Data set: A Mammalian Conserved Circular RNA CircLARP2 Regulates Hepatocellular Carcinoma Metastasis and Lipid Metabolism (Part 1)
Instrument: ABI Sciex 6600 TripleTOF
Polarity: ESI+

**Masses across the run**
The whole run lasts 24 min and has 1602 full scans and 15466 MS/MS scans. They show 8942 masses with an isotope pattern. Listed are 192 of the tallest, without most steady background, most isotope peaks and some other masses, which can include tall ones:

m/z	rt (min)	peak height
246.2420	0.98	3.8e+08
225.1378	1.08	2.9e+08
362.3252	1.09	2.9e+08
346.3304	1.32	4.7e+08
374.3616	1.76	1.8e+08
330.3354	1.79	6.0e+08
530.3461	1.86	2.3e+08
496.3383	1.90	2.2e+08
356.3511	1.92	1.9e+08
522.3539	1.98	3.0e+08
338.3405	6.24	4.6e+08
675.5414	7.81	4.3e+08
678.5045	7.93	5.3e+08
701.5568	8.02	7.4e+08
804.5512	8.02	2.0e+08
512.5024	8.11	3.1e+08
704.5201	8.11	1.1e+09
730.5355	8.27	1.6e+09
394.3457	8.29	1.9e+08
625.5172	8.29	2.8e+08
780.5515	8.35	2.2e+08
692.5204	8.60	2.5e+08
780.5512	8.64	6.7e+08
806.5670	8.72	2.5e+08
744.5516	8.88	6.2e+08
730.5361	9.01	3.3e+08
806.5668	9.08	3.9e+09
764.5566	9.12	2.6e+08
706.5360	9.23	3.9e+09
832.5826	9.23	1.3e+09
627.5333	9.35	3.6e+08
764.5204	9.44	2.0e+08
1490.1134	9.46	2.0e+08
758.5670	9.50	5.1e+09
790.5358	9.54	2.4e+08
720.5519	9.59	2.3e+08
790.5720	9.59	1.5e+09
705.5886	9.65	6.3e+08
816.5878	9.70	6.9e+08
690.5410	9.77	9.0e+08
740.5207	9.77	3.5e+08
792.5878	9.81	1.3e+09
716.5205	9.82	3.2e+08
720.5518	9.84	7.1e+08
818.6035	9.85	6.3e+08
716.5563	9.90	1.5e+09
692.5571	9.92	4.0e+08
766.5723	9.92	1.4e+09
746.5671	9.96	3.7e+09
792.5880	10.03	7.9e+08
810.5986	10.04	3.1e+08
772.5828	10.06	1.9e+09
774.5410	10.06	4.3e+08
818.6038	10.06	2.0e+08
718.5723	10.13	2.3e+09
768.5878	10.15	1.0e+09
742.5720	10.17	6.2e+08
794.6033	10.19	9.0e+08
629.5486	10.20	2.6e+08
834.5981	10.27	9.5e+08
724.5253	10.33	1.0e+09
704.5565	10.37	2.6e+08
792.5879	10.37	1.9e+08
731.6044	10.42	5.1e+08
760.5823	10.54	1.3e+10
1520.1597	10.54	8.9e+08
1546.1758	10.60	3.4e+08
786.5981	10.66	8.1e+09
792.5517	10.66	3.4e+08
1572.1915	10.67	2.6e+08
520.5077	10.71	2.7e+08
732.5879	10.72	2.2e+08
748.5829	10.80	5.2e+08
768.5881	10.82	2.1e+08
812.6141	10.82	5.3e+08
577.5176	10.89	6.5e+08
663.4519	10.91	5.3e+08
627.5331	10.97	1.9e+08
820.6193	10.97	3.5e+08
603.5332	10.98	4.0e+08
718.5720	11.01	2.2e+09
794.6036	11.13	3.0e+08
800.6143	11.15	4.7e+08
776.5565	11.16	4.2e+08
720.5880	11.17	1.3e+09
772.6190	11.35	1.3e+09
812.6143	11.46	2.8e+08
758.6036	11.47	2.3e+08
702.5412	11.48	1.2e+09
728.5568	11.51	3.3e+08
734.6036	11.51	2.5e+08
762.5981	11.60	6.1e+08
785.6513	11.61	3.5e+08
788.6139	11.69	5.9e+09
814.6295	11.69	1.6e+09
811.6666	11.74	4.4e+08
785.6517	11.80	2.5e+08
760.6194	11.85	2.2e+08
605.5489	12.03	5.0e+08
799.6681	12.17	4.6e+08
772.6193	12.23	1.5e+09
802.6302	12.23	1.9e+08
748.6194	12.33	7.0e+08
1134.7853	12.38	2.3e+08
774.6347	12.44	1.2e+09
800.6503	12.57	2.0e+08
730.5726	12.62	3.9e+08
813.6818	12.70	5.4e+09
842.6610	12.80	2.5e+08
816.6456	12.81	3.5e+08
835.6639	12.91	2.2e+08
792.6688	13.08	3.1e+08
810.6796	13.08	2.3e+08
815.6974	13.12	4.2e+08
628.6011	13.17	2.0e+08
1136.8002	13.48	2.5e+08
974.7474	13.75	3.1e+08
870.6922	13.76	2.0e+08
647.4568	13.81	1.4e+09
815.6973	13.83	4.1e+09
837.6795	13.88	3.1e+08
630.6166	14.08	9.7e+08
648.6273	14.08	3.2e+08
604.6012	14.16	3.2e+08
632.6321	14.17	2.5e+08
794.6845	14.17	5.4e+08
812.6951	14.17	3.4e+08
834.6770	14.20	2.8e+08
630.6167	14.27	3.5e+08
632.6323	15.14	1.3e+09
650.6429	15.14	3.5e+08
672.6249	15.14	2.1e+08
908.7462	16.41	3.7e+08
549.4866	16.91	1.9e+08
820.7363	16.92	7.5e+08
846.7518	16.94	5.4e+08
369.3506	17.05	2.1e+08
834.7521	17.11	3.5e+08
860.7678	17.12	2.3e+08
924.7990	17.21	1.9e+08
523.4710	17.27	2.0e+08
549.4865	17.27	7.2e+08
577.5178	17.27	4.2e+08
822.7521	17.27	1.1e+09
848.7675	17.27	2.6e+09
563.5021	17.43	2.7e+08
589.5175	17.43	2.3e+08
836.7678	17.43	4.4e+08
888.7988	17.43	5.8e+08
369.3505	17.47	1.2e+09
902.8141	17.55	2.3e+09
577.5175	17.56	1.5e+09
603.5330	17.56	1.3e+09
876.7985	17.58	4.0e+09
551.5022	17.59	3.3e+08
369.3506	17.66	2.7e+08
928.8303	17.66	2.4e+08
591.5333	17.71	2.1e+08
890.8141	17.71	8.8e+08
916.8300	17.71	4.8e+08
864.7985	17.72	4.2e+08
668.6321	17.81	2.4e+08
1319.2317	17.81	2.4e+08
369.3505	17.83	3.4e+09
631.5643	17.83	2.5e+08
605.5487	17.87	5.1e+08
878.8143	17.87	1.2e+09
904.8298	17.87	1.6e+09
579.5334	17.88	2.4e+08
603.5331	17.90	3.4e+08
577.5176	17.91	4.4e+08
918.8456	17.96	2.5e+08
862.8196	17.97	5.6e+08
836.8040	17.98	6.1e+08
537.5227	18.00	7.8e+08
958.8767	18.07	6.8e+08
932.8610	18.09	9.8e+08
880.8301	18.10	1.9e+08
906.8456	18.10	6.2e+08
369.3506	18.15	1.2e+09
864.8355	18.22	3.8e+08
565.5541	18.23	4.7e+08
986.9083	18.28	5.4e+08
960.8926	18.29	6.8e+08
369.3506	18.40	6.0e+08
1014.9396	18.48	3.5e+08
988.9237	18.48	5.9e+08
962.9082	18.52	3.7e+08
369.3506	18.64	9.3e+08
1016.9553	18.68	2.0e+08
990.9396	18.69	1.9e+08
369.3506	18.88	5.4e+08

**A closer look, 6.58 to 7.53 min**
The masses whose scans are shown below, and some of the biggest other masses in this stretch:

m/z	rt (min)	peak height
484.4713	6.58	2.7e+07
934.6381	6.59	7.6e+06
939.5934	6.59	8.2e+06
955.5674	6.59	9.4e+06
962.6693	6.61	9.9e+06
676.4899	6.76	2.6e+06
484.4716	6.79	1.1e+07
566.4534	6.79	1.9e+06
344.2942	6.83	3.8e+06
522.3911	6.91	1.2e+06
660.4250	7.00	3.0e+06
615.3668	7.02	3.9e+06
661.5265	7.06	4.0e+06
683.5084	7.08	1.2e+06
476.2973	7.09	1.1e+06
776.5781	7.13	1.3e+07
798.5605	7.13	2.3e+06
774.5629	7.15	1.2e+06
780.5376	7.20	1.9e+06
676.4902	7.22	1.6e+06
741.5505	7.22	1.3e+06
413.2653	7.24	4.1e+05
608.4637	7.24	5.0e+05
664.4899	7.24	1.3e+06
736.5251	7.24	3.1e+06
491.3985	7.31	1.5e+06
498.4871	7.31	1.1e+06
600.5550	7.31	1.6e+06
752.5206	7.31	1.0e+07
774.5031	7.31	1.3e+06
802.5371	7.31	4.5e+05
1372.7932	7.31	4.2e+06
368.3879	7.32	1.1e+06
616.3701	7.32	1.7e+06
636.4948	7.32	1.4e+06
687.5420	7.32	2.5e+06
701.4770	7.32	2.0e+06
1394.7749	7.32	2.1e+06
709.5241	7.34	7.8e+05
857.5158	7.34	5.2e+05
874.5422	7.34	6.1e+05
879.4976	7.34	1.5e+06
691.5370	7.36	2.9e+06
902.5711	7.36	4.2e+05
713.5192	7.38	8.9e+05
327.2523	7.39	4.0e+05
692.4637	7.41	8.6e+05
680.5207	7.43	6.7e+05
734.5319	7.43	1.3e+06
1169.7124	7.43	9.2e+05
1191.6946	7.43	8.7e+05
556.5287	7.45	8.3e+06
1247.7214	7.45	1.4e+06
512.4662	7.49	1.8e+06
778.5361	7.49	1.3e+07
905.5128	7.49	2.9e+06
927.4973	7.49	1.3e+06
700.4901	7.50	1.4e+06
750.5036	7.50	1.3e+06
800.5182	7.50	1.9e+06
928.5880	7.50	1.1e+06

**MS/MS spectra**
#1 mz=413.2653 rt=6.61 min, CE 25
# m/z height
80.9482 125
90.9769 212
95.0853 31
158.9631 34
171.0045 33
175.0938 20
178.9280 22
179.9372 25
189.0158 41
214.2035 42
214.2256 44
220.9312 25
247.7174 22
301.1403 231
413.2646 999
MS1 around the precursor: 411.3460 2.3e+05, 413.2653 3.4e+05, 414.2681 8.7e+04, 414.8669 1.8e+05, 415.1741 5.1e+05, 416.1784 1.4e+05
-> Tentatively Diisooctyl phthalate, CC(C)CCCCCOC(=O)c1ccccc1C(=O)OCCCCCC(C)C or a related isomer (C24H38O4, [M+Na]+).

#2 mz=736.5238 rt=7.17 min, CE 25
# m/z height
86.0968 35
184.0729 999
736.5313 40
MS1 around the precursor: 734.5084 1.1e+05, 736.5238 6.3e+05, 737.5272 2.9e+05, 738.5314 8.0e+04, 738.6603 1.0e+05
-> A weak lead: PC O-34:6, C42H74NO7P, [M+H]+. This ion alone may not settle the call.
Peaks: 184.0729: C5H15NO4P+; 736.5313: precursor

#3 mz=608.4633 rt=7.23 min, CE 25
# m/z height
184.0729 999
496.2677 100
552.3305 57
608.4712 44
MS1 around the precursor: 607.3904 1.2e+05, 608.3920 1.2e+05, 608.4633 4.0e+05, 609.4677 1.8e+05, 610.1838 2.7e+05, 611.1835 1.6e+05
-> Probably LPC 24:0, C32H66NO7P, as [M+H]+. A better scan would help confirm this.
Peaks: 184.0729: C5H15NO4P+; 608.4712: precursor

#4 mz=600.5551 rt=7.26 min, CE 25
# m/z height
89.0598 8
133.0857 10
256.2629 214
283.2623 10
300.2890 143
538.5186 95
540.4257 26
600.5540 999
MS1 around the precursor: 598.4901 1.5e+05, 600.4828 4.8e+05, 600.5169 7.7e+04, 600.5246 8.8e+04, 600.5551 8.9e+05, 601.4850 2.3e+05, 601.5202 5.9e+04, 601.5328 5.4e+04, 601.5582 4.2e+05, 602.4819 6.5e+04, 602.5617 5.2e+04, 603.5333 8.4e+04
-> Tentative composition C36H74NO5+.
Peaks: 256.2629: C16H34NO+; 283.2623: C18H35O2+; 300.2890: C18H38NO2+; 538.5186: C34H68NO3+ loss of C2H6O2; 600.5540: precursor

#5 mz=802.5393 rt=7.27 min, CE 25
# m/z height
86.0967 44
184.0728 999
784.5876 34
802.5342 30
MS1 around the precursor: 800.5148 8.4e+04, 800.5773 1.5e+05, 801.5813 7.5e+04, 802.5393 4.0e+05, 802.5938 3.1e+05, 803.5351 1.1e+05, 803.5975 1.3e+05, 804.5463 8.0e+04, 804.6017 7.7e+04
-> [M+H]+ of PC 38:8, C46H76NO8P (rule-based lipid annotation). Only the total of carbons and double bonds is known.
Peaks: 86.0967: C5H12N+; 184.0728: C5H15NO4P+; 802.5342: precursor

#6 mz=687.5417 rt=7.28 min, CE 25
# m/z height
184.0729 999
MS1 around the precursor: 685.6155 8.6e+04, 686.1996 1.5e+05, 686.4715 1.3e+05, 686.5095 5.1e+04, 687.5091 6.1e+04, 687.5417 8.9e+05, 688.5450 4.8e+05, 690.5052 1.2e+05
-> Likely formula C38H75N2O6P ([M+H]+, ion C38H76N2O6P+). Class: Sphingolipids.
Peaks: 184.0729: C5H15NO4P+

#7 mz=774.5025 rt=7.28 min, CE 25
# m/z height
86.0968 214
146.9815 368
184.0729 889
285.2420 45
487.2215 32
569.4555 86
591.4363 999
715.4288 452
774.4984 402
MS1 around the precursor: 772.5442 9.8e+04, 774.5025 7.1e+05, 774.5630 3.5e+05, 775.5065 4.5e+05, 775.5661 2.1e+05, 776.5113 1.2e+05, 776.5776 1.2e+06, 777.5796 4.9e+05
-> Likely formula C42H74NO8P ([M+Na]+, ion C42H74NNaO8P+).
Peaks: 86.0968: C5H12N+; 146.9815: C2H5NaO4P+; 285.2420: C17H33O3+; 591.4363: C30H65NaO7P+; 774.4984: precursor

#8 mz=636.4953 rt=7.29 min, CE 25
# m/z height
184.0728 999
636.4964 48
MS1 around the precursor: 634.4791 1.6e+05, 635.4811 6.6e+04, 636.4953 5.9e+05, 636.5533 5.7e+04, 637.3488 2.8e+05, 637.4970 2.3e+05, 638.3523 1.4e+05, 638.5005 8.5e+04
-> Likely formula C34H70NO7P ([M+H]+, ion C34H71NO7P+). Class: Glycerophospholipids.
Peaks: 184.0728: C5H15NO4P+; 636.4964: precursor

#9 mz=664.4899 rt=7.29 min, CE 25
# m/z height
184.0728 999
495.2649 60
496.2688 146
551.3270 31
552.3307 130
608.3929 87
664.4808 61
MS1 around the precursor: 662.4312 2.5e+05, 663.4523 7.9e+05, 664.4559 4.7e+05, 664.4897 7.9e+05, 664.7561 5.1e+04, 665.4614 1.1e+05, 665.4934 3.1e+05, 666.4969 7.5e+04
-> Lipid: PC 27:0 (C35H70NO8P, [M+H]+).
Peaks: 184.0728: C5H15NO4P+

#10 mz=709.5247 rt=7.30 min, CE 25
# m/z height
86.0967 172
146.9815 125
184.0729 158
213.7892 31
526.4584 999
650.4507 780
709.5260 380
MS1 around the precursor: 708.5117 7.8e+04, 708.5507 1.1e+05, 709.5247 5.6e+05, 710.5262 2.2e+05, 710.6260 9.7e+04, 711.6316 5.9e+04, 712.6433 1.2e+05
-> Elutes with scan 6, and the two masses fit one molecule, C38H75N2O6P, as [M+H]+ there and [M+Na]+ here. [M+Na]+ of SM 33:2;O2, C38H75N2O6P.
Peaks: 86.0967: C5H12N+; 146.9815: C2H5NaO4P+; 526.4584: C33H61NNaO2+; 650.4507: C35H66NNaO6P+ loss of C3H9N; 709.5260: precursor

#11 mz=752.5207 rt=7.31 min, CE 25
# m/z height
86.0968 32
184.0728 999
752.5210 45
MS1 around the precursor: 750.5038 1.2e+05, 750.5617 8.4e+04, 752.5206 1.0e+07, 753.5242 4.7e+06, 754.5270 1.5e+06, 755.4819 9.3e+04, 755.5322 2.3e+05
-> Comes out with scan 7, and the two masses fit one molecule, C42H74NO8P, as [M+Na]+ there and [M+H]+ here. [M+H]+ of PC 34:5, C42H74NO8P.
Peaks: 184.0728: C5H15NO4P+; 752.5210: precursor

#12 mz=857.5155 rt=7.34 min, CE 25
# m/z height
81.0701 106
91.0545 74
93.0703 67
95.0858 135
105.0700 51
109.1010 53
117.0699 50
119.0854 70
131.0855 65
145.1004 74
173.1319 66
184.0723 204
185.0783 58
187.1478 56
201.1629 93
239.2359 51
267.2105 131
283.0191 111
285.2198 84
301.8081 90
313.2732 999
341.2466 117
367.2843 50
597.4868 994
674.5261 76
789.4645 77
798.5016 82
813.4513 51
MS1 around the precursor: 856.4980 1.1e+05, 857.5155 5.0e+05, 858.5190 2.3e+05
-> Likely formula C45H77O13P ([M+H]+, ion C45H78O13P+).
Peaks: 81.0701: C6H9+; 91.0545: C7H7+; 93.0703: C7H9+; 95.0858: C7H11+; 105.0700: C8H9+; 109.1010: C8H13+; 117.0699: C9H9+; 119.0854: C9H11+; 131.0855: C10H11+; 145.1004: C11H13+; 173.1319: C13H17+; 187.1478: C14H19+; 201.1629: C15H21+; 267.2105: C20H27+; 313.2732: C19H37O3+; 341.2466: C23H33O2+; 367.2843: C22H39O4+

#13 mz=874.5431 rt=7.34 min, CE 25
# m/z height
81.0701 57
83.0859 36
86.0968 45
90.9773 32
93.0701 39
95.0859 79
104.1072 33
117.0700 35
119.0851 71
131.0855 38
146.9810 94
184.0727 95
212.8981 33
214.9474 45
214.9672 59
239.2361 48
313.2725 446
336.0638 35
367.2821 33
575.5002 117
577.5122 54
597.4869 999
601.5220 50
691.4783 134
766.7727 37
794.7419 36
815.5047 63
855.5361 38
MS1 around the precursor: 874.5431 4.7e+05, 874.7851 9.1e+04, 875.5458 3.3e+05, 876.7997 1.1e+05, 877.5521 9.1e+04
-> Elutes with scan 12, and together they fit one molecule, C45H77O13P, as [M+H]+ there and [M+NH4]+ here. A weak lead: PI 36:5, C45H77O13P, [M+NH4]+.
Peaks: 81.0701: C6H9+; 95.0859: C7H11+; 119.0851: C9H11+; 184.0727: C5H15NO4P+; 239.2361: C16H31O+; 691.4783: C40H67O9+; 815.5047: C43H76O12P+ loss of C2H5NO

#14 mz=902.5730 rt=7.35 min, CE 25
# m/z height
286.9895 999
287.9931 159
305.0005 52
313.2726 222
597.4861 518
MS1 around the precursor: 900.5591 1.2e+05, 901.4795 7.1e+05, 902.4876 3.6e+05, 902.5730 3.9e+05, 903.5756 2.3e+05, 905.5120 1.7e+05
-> Tentative composition C47H85NO13P+. The call may need more than this one scan.

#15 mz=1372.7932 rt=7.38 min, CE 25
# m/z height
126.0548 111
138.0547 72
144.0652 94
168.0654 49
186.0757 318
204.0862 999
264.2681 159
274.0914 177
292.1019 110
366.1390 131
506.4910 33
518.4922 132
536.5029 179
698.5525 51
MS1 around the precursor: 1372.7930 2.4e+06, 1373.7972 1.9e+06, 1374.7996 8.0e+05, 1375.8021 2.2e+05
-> Tentative composition C65H118N3O27+. Class: Sphingolipids.
Peaks: 126.0548: C6H8NO2+; 138.0547: C7H8NO2+; 144.0652: C6H10NO3+; 168.0654: C8H10NO3+; 186.0757: C8H12NO4+; 204.0862: C8H14NO5+; 264.2681: C18H34N+; 274.0914: C11H16NO7+; 292.1019: C11H18NO8+; 366.1390: C14H24NO10+; 518.4922: C34H64NO2+

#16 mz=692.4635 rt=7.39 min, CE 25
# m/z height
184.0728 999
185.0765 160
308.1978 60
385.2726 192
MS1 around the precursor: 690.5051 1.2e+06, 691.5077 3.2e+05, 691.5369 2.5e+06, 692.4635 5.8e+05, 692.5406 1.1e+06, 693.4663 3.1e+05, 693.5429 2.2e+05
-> Tentative composition C39H67NO7P+. The spectrum may be mixed.
Peaks: 184.0728: C5H15NO4P+; 308.1978: C14H31NO4P+; 385.2726: C18H42O6P+

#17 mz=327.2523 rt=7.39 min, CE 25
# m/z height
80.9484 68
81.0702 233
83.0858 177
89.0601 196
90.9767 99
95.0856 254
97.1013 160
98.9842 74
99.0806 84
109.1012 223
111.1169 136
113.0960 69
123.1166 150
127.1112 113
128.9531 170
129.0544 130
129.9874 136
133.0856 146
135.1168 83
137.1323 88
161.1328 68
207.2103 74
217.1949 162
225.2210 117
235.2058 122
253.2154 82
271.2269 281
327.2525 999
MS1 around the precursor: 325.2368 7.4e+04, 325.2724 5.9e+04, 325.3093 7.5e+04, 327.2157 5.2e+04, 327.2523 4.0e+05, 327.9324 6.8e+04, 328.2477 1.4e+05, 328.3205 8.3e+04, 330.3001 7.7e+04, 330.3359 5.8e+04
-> The ion is C19H35O4+.
Peaks: 81.0702: C6H9+; 83.0858: C6H11+; 95.0856: C7H11+; 97.1013: C7H13+; 99.0806: C6H11O+; 109.1012: C8H13+; 111.1169: C8H15+; 113.0960: C7H13O+; 123.1166: C9H15+; 127.1112: C8H15O+; 129.0544: C6H9O3+; 135.1168: C10H15+; 137.1323: C10H17+; 161.1328: C12H17+; 207.2103: C15H27+; 217.1949: C16H25+; 225.2210: C15H29O+; 235.2058: C16H27O+ loss of C3H8O3; 253.2154: C16H29O2+ loss of C3H6O2; 271.2269: C16H31O3+ loss of C3H4O; 327.2525: precursor

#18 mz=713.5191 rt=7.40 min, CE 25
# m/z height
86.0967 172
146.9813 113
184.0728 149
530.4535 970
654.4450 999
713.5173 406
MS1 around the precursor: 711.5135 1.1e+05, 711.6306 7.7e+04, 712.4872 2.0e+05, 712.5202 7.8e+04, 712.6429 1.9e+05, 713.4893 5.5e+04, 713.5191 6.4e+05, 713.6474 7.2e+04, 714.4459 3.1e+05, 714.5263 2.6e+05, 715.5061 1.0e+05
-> Likely formula C37H75N2O7P ([M+Na]+, ion C37H75N2NaO7P+). Class: Sphingolipids.
Peaks: 86.0967: C5H12N+; 146.9813: C2H5NaO4P+; 530.4535: C32H61NNaO3+; 654.4450: C34H66NNaO7P+ loss of C3H9N; 713.5173: precursor

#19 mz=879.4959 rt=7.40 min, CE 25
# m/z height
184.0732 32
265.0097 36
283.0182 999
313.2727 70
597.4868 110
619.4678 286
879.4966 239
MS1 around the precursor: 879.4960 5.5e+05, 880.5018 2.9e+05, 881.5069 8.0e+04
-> Comes out with scan 13, and together they fit one molecule, C45H77O13P, as [M+NH4]+ there and [M+Na]+ here. [M+Na]+ of PI 36:5, C45H77O13P.
Peaks: 283.0182: C6H13NaO9P+; 619.4678: C32H69NaO7P+; 879.4966: precursor

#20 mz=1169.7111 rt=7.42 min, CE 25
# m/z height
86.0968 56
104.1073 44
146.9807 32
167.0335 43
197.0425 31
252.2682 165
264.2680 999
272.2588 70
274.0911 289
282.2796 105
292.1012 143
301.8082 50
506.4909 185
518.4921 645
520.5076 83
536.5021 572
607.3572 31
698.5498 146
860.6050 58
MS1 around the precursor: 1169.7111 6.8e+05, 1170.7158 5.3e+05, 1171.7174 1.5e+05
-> Tentatively GM3 t18:0/16:1, CCCCCCC=CCCCCCCCC(=O)NC(COC1OC(CO)C(OC2OC(CO)C(O)C(OC3(C(=O)O)CC(O)C(NC(C)=O)C(C(O)C(O)CO)O3)C2O)C(O)C1O)C(O)C(O)CCCCCCCCCCCCCC or a related isomer (C57H104N2O22, [M+H]+). Class: Sphingolipids.
Structure candidates for C57H104N2O22 [M+H]+, most likely first: 0.11 GM3 t18:0/16:1, CCCCCCC=CCCCCCCCC(=O)NC(COC1OC(CO)C(OC2OC(CO)C(O)C(OC3(C(=O)O)CC(O)C(NC(C)=O)C(C(O)C(O)CO)O3)C2O)C(O)C1O)C(O)C(O)CCCCCCCCCCCCCC; 0.89 not listed
Peaks: 86.0968: C5H12N+; 104.1073: C5H14NO+; 167.0335: C8H7O4+; 252.2682: C17H34N+; 264.2680: C18H34N+; 272.2588: C16H34NO2+; 282.2796: C18H36NO+; 518.4921: C34H64NO2+; 698.5498: C44H74O6+•

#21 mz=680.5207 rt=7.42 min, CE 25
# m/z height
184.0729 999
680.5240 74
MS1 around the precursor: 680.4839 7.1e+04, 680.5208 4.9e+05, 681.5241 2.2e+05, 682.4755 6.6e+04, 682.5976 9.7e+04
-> Tentative composition C36H75NO8P+. The call may need more than this one scan.
Peaks: 184.0729: C5H15NO4P+; 680.5240: precursor

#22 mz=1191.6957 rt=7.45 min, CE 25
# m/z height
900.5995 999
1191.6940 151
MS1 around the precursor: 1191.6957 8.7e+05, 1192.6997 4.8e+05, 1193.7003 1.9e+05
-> Elutes with scan 20, and together they fit one molecule, C57H104N2O22, as [M+H]+ there and [M+Na]+ here. Tentatively GM3 t18:0/16:1, CCCCCCCCCC=CCCCCC(=O)NC(COC1OC(CO)C(OC2OC(CO)C(O)C(OC3(C(=O)O)CC(O)C(NC(C)=O)C(C(O)C(O)CO)O3)C2O)C(O)C1O)C(O)C(O)CCCCCCCCCCCCCC or a related isomer (C57H104N2O22, [M+Na]+).
Peaks: 900.5995: C46H87NNaO14+; 1191.6940: precursor

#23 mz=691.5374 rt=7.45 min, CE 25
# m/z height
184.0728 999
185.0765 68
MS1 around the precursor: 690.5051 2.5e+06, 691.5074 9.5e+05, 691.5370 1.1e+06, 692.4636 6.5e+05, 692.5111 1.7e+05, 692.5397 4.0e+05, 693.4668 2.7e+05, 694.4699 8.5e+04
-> Appears at about the same time as scan 18, and together they fit one molecule, C37H75N2O7P, as [M+Na]+ there and [M+H]+ here. The ion is then C37H76N2O7P+.
Peaks: 184.0728: C5H15NO4P+

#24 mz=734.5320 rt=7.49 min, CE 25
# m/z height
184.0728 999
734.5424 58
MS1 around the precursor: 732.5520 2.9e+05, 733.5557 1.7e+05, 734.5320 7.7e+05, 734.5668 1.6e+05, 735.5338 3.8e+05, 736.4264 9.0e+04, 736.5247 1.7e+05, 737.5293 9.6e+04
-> Likely formula C39H76NO9P ([M+H]+, ion C39H77NO9P+). Class: Glycerophospholipids.
Peaks: 184.0728: C5H15NO4P+

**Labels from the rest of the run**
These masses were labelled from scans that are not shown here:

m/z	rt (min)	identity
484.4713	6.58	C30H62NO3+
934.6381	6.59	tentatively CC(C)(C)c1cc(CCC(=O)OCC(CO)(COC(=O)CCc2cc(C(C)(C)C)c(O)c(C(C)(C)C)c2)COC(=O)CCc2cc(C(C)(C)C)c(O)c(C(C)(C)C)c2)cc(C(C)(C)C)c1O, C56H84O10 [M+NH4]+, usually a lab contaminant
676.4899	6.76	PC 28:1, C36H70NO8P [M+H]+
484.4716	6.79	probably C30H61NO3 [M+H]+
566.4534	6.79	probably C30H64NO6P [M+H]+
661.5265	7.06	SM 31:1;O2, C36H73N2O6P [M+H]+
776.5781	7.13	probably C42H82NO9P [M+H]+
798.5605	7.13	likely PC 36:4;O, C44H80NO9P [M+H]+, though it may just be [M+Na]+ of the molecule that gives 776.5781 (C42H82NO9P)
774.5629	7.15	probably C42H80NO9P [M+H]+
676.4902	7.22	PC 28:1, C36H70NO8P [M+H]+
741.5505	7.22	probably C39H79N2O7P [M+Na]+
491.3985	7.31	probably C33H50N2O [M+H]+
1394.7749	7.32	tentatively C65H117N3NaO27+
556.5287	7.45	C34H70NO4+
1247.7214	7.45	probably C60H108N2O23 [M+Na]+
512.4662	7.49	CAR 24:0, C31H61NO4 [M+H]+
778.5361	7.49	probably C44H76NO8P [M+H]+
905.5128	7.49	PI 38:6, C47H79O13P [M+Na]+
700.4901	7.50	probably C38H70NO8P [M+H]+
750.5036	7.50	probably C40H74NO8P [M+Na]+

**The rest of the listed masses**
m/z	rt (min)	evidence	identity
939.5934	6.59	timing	probably [M+Na]+ of the molecule that gives 934.6381 (C56H84O10), usually a lab contaminant
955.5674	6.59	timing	probably [M+K]+ of the molecule that gives 934.6381 (C56H84O10), usually a lab contaminant
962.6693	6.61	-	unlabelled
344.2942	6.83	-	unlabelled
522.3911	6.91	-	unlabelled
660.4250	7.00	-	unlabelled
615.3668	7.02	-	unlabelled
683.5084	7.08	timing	probably [M+Na]+ of the molecule that gives 661.5265 (SM 31:1;O2)
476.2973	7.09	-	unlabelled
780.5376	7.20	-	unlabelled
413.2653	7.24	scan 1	tentatively Diisooctyl phthalate or an isomer, C24H38O4 [M+Na]+, usually a lab contaminant
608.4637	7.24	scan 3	likely LPC 24:0, C32H66NO7P [M+H]+
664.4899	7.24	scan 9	PC 27:0, C35H70NO8P [M+H]+
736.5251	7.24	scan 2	tentatively PC O-34:6, C42H74NO7P [M+H]+
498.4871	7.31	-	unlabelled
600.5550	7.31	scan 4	tentatively C36H74NO5+
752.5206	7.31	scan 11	PC 34:5, C42H74NO8P [M+H]+
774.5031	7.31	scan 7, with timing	probably [M+Na]+ of the molecule that gives 752.5206 (PC 34:5)
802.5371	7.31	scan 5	PC 38:8, C46H76NO8P [M+H]+
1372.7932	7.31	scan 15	tentatively C65H118N3O27+
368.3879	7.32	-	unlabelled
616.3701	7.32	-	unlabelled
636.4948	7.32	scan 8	probably C34H70NO7P [M+H]+
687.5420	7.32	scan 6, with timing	probably [M+H]+ of the molecule that gives 709.5241 (SM 33:2;O2)
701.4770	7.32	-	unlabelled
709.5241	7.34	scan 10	SM 33:2;O2, C38H75N2O6P [M+Na]+
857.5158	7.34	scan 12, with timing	probably [M+H]+ of the molecule that gives 879.4976 (PI 36:5)
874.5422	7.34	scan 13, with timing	probably [M+NH4]+ of the molecule that gives 879.4976 (PI 36:5)
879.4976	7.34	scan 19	PI 36:5, C45H77O13P [M+Na]+
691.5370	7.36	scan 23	probably C37H75N2O7P [M+H]+
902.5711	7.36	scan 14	tentatively C47H85NO13P+
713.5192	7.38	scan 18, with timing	probably [M+Na]+ of the molecule that gives 691.5370 (C37H75N2O7P)
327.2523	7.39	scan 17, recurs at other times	C19H35O4+ (perhaps background, or a peak's tail)
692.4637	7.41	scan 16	tentatively C39H67NO7P+ (the spectrum may be mixed)
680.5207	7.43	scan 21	tentatively C36H75NO8P+
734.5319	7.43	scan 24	probably C39H76NO9P [M+H]+
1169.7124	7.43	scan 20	tentatively GM3 t18:0/16:1 or an isomer, C57H104N2O22 [M+H]+
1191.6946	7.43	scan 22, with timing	probably [M+Na]+ of the molecule that gives 1169.7124 (tentatively GM3 t18:0/16:1 or an isomer)
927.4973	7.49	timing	probably [M+2Na-H]+ of the molecule that gives 905.5128 (PI 38:6)
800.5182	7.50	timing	probably [M+Na]+ of the molecule that gives 778.5361 (C44H76NO8P)
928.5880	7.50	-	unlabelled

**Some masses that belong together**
- At 6.59 min, 3 masses probably come from one molecule, tentatively CC(C)(C)c1cc(CCC(=O)OCC(CO)(COC(=O)CCc2cc(C(C)(C)C)c(O)c(C(C)(C)C)c2)COC(=O)CCc2cc(C(C)(C)C)c(O)c(C(C)(C)C)c2)cc(C(C)(C)C)c1O (C56H84O10), usually a lab contaminant: 934.6381 [M+NH4]+, 939.5934 [M+Na]+ and 955.5674 [M+K]+.
- At 7.06 min, 2 masses probably come from one molecule, SM 31:1;O2 (C36H73N2O6P): 661.5265 [M+H]+ and 683.5084 [M+Na]+.
- At 7.31 min, 2 masses probably come from one molecule, PC 34:5 (C42H74NO8P): 752.5206 [M+H]+ and 774.5031 [M+Na]+.
- At 7.34 min, 3 masses probably come from one molecule, PI 36:5 (C45H77O13P): 879.4976 [M+Na]+, 857.5158 [M+H]+ and 874.5422 [M+NH4]+.
- At 7.34 min, 2 masses probably come from one molecule, SM 33:2;O2 (C38H75N2O6P): 709.5241 [M+Na]+ and 687.5420 [M+H]+.
- At 7.36 min, 2 masses probably come from one molecule, C37H75N2O7P: 691.5370 [M+H]+ and 713.5192 [M+Na]+.
- At 7.43 min, 2 masses probably come from one molecule, tentatively GM3 t18:0/16:1 or an isomer (C57H104N2O22): 1169.7124 [M+H]+ and 1191.6946 [M+Na]+.
- At 7.49 min, 2 masses probably come from one molecule, PI 38:6 (C47H79O13P): 905.5128 [M+Na]+ and 927.4973 [M+2Na-H]+.
- At 7.49 min, 2 masses probably come from one molecule, C44H76NO8P: 778.5361 [M+H]+ and 800.5182 [M+Na]+.